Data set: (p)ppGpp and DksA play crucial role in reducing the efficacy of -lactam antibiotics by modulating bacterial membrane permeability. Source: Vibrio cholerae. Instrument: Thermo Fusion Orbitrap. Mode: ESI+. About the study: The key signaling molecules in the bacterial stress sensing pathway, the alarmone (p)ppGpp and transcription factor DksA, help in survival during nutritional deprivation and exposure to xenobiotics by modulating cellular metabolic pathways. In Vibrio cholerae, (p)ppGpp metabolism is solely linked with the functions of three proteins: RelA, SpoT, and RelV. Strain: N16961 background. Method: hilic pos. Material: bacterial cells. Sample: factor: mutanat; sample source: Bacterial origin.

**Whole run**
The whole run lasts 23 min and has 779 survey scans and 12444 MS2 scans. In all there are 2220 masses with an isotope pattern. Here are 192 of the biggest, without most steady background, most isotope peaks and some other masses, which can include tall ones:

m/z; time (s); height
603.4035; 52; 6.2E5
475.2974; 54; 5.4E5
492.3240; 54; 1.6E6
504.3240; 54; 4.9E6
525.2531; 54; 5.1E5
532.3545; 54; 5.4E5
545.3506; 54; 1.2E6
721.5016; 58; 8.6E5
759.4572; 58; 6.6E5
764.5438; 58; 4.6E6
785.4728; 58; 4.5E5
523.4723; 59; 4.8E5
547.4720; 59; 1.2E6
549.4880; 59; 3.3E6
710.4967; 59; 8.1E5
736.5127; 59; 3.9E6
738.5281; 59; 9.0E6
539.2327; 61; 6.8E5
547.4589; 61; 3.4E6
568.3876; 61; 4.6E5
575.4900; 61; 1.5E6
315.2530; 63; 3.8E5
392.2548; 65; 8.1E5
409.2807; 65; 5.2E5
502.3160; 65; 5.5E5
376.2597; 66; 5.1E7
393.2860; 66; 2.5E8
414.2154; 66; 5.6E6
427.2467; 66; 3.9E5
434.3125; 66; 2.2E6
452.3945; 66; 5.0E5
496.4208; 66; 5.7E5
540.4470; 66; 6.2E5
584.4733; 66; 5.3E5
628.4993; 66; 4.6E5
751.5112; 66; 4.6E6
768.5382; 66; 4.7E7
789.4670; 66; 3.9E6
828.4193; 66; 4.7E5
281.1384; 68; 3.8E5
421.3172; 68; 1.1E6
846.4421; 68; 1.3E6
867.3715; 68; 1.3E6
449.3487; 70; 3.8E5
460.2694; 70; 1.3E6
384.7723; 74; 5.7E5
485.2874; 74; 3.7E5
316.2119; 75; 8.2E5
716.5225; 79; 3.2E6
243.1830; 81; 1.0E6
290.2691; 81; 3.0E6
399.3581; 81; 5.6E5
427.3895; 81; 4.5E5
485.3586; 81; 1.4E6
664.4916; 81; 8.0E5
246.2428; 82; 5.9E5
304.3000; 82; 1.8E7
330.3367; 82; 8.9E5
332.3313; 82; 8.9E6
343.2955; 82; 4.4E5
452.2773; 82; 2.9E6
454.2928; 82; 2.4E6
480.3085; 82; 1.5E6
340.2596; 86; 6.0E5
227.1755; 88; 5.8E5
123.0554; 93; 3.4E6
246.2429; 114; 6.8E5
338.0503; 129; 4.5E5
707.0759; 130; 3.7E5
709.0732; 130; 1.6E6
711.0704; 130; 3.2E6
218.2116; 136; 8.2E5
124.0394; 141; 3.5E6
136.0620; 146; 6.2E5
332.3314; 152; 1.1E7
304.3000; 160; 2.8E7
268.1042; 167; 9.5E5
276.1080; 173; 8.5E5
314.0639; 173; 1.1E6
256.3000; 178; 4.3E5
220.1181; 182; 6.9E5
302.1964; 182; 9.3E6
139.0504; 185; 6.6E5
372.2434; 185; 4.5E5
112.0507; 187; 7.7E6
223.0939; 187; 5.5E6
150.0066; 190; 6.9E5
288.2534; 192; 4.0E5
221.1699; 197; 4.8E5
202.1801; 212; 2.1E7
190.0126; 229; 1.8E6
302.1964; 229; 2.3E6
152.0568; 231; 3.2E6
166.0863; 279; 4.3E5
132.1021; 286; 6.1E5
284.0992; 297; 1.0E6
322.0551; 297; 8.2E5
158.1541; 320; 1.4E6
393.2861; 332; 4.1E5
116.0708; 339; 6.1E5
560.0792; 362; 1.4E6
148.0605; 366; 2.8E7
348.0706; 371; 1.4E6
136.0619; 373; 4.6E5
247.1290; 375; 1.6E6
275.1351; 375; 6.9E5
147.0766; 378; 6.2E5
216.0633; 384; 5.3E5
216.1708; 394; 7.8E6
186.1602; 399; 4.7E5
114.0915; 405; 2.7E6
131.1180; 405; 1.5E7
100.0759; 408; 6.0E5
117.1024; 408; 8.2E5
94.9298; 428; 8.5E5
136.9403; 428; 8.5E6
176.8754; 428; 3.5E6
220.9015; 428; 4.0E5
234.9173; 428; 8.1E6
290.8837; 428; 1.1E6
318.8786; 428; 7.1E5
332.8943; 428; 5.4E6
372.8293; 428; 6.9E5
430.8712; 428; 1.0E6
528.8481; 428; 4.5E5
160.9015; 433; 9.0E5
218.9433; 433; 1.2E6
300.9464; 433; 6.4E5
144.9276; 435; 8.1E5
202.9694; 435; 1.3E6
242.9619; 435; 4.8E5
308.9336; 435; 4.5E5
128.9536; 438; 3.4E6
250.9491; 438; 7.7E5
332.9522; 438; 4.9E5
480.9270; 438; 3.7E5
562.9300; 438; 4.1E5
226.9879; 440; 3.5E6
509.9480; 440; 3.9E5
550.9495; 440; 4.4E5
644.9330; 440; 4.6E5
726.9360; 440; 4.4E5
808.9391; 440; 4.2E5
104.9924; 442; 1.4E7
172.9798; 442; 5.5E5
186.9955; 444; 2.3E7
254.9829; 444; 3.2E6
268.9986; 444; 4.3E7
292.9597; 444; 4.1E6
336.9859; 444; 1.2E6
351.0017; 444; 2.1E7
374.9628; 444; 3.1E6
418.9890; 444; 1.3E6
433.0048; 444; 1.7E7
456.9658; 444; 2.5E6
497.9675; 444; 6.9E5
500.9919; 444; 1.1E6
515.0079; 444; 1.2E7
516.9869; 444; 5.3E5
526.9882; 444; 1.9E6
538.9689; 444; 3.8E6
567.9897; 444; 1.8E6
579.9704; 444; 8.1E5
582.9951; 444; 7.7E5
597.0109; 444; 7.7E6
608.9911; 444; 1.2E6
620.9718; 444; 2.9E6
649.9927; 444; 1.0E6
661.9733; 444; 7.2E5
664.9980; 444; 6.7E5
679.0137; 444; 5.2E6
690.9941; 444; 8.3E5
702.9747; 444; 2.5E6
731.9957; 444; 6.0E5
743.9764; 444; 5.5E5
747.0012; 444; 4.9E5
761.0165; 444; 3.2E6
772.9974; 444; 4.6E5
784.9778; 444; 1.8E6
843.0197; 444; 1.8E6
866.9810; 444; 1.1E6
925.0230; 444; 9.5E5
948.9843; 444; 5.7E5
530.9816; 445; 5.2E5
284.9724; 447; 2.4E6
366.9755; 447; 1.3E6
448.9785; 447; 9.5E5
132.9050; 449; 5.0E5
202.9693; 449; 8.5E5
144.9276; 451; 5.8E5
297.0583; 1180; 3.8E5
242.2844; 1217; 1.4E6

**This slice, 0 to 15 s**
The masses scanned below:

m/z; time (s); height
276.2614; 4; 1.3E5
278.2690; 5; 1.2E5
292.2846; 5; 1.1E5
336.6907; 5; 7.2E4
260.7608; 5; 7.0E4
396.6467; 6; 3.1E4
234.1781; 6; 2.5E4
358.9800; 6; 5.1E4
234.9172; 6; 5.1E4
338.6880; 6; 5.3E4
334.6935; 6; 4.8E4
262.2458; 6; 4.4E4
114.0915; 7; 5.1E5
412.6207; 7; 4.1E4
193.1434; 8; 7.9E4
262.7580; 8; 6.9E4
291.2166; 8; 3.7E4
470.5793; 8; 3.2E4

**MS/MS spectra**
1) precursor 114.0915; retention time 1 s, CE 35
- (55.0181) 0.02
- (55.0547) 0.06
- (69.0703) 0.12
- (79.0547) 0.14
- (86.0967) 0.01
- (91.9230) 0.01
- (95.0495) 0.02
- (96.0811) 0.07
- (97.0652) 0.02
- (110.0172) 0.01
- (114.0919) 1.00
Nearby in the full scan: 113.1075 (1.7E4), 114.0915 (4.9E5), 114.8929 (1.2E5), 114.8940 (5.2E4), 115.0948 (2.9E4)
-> The ion is C6H12NO+. Confidence 1.00.
Assigned peaks:
m/z 55.0181 C3H3O+ loss of C3H9N
m/z 55.0547 C4H7+ loss of C2H5NO
m/z 69.0703 C5H9+ loss of CH3NO
m/z 79.0547 C6H7+ loss of H2O + NH3
m/z 86.0967 C5H12N+ loss of CO
m/z 96.0811 C6H10N+ loss of H2O
m/z 97.0652 C6H9O+ loss of NH3
m/z 114.0919 C6H12NO+ precursor

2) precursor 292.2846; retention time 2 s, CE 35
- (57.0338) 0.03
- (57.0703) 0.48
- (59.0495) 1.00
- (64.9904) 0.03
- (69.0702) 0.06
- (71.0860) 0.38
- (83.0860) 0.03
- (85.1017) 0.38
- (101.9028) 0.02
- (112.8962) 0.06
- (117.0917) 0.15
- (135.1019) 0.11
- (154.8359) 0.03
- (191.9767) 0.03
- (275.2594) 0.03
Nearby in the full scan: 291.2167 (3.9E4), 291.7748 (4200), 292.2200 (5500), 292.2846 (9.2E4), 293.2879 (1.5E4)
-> C16H38NO3+; most likely C16H34O3 as [M+NH4]+. No structure assigned. Confidence 0.95.
Assigned peaks:
m/z 57.0703 C4H9+
m/z 59.0495 C3H7O+
m/z 69.0702 C5H9+
m/z 71.0860 C5H11+
m/z 85.1017 C6H13+
m/z 117.0917 C6H13O2+
m/z 135.1019 C6H15O3+

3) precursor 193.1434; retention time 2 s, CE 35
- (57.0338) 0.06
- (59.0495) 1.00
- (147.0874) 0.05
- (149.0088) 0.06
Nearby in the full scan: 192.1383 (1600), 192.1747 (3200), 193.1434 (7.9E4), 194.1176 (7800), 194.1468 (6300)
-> The ion is C9H21O4+. Confidence 0.98.
Assigned peaks:
m/z 57.0338 C3H5O+
m/z 59.0495 C3H7O+
Chance of each structure for C9H20O4 [M+H]+:
2-[2-(2-hydroxypropoxy)propoxy]propan-1-ol, CC(O)COC(C)COC(C)CO (0.11)
something else (0.89)

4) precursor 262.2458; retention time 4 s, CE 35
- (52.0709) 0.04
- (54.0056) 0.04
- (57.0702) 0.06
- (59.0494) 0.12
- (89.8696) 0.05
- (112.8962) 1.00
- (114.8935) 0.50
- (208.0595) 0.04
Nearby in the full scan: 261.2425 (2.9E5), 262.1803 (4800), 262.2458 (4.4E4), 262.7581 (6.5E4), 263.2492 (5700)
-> The ion is C15H33O3+. The selected precursor is its M+1 isotope peak. The spectrum may be mixed.

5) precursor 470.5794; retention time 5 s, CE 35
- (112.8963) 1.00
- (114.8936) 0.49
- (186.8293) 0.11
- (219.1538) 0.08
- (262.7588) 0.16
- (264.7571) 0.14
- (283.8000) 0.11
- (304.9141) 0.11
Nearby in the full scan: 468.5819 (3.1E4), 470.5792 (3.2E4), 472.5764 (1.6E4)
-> Likely inorganic or metal-containing ion. Confidence 0.80.

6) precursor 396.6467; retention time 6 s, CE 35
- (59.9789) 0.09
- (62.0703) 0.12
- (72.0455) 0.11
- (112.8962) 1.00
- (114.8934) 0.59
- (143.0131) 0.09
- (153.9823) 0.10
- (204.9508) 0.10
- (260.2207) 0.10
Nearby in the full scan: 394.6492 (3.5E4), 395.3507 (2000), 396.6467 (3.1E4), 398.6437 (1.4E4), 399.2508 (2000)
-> Likely inorganic or metal-containing ion. Confidence 0.65.

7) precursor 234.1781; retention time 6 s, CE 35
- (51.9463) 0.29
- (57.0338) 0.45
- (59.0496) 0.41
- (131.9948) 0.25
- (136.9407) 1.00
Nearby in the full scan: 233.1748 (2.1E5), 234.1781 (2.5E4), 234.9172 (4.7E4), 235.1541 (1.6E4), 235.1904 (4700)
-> The ion is C12H25O4+. The selected precursor is its M+1 isotope peak. The spectrum may be mixed.

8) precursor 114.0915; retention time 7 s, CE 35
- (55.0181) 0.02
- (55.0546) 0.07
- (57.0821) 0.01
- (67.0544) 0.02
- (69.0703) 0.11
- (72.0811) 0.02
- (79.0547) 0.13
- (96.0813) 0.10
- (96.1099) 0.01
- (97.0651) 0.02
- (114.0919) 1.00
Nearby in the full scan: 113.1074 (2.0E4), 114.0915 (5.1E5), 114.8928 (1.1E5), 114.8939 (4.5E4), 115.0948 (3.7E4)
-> The ion is C6H12NO+. Confidence 1.00.
Assigned peaks:
m/z 55.0181 C3H3O+ loss of C3H9N
m/z 55.0546 C4H7+ loss of C2H5NO
m/z 67.0544 C5H7+ loss of CH5NO
m/z 69.0703 C5H9+ loss of CH3NO
m/z 72.0811 C4H10N+ loss of C2H2O
m/z 79.0547 C6H7+ loss of H2O + NH3
m/z 96.0813 C6H10N+ loss of H2O
m/z 97.0651 C6H9O+ loss of NH3
m/z 114.0919 C6H12NO+ precursor

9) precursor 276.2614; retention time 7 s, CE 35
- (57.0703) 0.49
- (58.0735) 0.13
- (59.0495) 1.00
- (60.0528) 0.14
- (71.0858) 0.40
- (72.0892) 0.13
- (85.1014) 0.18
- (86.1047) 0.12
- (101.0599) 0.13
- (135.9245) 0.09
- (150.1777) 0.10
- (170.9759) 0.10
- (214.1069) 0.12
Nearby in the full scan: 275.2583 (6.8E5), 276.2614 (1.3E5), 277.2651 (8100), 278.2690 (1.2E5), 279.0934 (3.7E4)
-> C16H35O3+; most likely C16H34O3 as [M+H]+. No structure assigned. The selected precursor is its M+1 isotope peak. Confidence 0.92.

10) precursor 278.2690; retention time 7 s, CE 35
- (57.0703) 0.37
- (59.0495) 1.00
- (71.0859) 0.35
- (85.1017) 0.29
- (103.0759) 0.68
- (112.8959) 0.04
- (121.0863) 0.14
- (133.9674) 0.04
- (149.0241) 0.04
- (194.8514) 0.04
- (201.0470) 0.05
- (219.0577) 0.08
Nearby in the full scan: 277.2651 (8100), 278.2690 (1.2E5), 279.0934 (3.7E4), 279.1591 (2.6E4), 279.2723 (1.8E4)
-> Tentatively 1-[2-(2-methoxyethoxy)ethoxy]decane, CCCCCCCCCCOCCOCCOC or a related isomer (C15H32O3, [M+NH4]+). Confidence 0.52.
Assigned peaks:
m/z 57.0703 C4H9+
m/z 59.0495 C3H7O+
m/z 71.0859 C5H11+
m/z 85.1017 C6H13+
m/z 103.0759 C5H11O2+
m/z 121.0863 C5H13O3+

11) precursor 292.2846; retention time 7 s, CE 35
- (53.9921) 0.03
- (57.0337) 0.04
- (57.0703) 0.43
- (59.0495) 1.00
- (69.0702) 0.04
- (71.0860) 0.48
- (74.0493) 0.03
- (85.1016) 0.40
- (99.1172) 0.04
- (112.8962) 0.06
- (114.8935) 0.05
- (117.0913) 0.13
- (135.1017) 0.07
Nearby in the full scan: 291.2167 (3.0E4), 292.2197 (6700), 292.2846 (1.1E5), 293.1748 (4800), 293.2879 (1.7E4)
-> C16H38NO3+; most likely C16H34O3 as [M+NH4]+. No structure assigned. Confidence 0.95.
Assigned peaks:
m/z 57.0337 C3H5O+
m/z 57.0703 C4H9+
m/z 59.0495 C3H7O+
m/z 69.0702 C5H9+
m/z 71.0860 C5H11+
m/z 85.1016 C6H13+
m/z 117.0913 C6H13O2+
m/z 135.1017 C6H15O3+

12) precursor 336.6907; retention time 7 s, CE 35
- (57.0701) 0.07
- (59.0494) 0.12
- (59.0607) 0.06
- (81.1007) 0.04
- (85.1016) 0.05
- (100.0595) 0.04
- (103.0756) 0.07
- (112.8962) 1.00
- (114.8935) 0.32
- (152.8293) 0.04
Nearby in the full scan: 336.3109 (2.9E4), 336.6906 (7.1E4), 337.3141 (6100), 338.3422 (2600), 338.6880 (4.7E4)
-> Likely inorganic or metal-containing ion. Confidence 0.80.

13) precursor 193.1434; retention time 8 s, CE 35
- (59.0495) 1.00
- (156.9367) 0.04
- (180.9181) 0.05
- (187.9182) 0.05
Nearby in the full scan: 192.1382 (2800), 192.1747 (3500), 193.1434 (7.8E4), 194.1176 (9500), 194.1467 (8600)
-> C9H21O4+; most likely C9H20O4 as [M+H]+. No structure assigned. Confidence 0.70.
Assigned peaks:
m/z 59.0495 C3H7O+

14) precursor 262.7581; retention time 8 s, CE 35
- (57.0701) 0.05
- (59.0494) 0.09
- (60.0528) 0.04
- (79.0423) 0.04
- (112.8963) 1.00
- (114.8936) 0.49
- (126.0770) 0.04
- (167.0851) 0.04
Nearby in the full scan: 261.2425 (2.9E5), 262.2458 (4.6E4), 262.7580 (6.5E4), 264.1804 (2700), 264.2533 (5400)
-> No formula scored well. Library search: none.

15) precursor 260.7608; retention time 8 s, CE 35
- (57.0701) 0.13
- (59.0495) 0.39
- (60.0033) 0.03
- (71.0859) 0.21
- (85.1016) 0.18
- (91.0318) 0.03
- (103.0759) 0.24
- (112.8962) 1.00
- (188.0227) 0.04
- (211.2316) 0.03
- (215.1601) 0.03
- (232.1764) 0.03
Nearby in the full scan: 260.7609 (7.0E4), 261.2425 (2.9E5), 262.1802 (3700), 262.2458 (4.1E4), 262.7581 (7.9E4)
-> No formula scored well. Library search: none. The spectrum may be mixed.

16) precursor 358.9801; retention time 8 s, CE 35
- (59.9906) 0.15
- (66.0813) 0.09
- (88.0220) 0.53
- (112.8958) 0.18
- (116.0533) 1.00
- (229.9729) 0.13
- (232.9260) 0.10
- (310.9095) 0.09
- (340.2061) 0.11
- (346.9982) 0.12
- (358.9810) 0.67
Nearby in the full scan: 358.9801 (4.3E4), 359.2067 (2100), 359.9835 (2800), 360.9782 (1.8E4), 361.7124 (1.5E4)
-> Probably not a sample metabolite as such: aluminium adduct ion, AlC15H8O7S+. Confidence 0.62.

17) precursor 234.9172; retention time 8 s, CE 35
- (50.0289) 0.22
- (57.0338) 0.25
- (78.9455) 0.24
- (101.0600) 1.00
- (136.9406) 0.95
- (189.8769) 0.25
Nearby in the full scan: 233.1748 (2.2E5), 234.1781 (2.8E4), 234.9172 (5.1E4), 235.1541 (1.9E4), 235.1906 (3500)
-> Precursor loses H3PO4 to 136.9406. No formula scored well. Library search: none. The spectrum may be mixed.

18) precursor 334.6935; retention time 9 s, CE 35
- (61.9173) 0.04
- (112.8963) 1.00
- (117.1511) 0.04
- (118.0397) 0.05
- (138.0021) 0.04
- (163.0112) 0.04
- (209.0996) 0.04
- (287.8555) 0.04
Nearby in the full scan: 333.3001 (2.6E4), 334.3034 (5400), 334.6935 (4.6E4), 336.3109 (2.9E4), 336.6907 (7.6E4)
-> Likely inorganic or metal-containing ion. A better scan would help confirm this. Confidence 0.78.

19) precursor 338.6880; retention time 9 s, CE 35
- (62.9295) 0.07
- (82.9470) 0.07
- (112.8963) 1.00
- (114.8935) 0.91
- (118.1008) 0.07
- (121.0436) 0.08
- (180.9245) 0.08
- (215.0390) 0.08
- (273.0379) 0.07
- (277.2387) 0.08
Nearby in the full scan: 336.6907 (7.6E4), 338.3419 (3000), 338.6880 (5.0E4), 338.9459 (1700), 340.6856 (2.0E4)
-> Likely inorganic or metal-containing ion. Confidence 0.65.

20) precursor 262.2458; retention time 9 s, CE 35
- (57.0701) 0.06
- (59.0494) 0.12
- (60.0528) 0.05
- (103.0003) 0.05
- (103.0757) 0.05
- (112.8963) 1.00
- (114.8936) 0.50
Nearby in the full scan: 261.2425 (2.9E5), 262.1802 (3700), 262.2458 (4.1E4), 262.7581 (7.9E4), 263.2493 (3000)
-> The ion is C15H33O3+. The selected precursor is its M+1 isotope peak. The spectrum may be mixed.

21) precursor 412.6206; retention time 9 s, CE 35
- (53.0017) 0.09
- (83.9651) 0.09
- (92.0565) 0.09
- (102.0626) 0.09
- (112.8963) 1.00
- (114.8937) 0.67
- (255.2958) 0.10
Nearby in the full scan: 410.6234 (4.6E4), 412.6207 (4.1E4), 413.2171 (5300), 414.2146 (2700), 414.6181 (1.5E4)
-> Likely inorganic or metal-containing ion. A better scan would help confirm this. Confidence 0.78.

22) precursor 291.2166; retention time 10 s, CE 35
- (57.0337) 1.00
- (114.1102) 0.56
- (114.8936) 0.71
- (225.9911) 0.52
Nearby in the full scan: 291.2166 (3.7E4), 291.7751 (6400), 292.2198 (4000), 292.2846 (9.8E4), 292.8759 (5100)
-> Ion formula probably C15H31O5+. Some main peaks are unassigned, so the spectrum may be mixed.

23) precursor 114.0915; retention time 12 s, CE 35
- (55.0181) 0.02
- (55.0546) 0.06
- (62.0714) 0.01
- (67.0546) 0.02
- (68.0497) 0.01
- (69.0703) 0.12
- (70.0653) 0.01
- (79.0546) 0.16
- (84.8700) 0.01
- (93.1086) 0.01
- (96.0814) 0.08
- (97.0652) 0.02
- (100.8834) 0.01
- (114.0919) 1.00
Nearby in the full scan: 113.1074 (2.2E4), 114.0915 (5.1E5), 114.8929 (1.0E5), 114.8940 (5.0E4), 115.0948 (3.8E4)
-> The ion is C6H12NO+. Confidence 1.00.
Assigned peaks:
m/z 55.0181 C3H3O+ loss of C3H9N
m/z 55.0546 C4H7+ loss of C2H5NO
m/z 67.0546 C5H7+ loss of CH5NO
m/z 68.0497 C4H6N+ loss of C2H6O
m/z 69.0703 C5H9+ loss of CH3NO
m/z 70.0653 C4H8N+ loss of C2H4O
m/z 79.0546 C6H7+ loss of H2O + NH3
m/z 96.0814 C6H10N+ loss of H2O
m/z 97.0652 C6H9O+ loss of NH3
m/z 114.0919 C6H12NO+ precursor

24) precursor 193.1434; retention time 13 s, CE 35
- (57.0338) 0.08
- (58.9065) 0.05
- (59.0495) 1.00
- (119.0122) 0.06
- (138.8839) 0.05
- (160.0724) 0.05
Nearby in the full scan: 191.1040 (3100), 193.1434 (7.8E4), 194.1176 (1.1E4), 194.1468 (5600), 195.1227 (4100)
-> C9H21O4+; most likely C9H20O4 as [M+H]+. No structure assigned. Confidence 0.96.
Assigned peaks:
m/z 57.0338 C3H5O+
m/z 59.0495 C3H7O+
Chance of each structure for C9H20O4 [M+H]+:
2-[2-(2-hydroxypropoxy)propoxy]propan-1-ol, CC(O)COC(C)COC(C)CO (0.13)
3-[3-(3-hydroxypropoxy)propoxy]propan-1-ol, OCCCOCCCOCCCO (0.11)
something else (0.76)

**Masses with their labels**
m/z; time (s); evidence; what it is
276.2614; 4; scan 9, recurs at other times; perhaps an isotope peak of C16H35O3+ (perhaps background, or a peak's tail)
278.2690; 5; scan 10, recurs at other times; tentatively 1-[2-(2-methoxyethoxy)ethoxy]decane or an isomer, C15H32O3 [M+NH4]+, usually a lab contaminant (perhaps background, or a peak's tail)
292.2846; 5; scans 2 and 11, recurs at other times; probably C16H34O3 [M+NH4]+ (perhaps background, or a peak's tail)
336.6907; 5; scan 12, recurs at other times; probably an inorganic or metal-containing ion (perhaps background, or a peak's tail)
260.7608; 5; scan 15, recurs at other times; not assigned (perhaps background, or a peak's tail)
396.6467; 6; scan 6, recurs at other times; probably an inorganic or metal-containing ion (perhaps background, or a peak's tail)
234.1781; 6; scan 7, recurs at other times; perhaps an isotope peak of C12H25O4+ (perhaps background, or a peak's tail)
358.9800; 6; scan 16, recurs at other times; probably an aluminium adduct ion (perhaps background, or a peak's tail)
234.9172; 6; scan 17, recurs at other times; not assigned (perhaps background, or a peak's tail)
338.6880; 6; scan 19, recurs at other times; probably an inorganic or metal-containing ion (perhaps background, or a peak's tail)
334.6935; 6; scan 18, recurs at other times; probably an inorganic or metal-containing ion (perhaps background, or a peak's tail)
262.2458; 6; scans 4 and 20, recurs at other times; perhaps an isotope peak of C15H33O3+ (perhaps background, or a peak's tail)
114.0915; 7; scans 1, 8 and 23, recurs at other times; C6H12NO+ (perhaps background, or a peak's tail)
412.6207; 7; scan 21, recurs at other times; probably an inorganic or metal-containing ion (perhaps background, or a peak's tail)
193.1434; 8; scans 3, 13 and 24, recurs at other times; probably C9H20O4 [M+H]+ (perhaps background, or a peak's tail)
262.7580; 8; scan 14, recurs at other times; not assigned (perhaps background, or a peak's tail)
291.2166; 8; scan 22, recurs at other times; tentatively C15H31O5+ (the spectrum may be mixed) (perhaps background, or a peak's tail)
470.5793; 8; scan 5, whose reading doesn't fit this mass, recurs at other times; not assigned (perhaps background, or a peak's tail)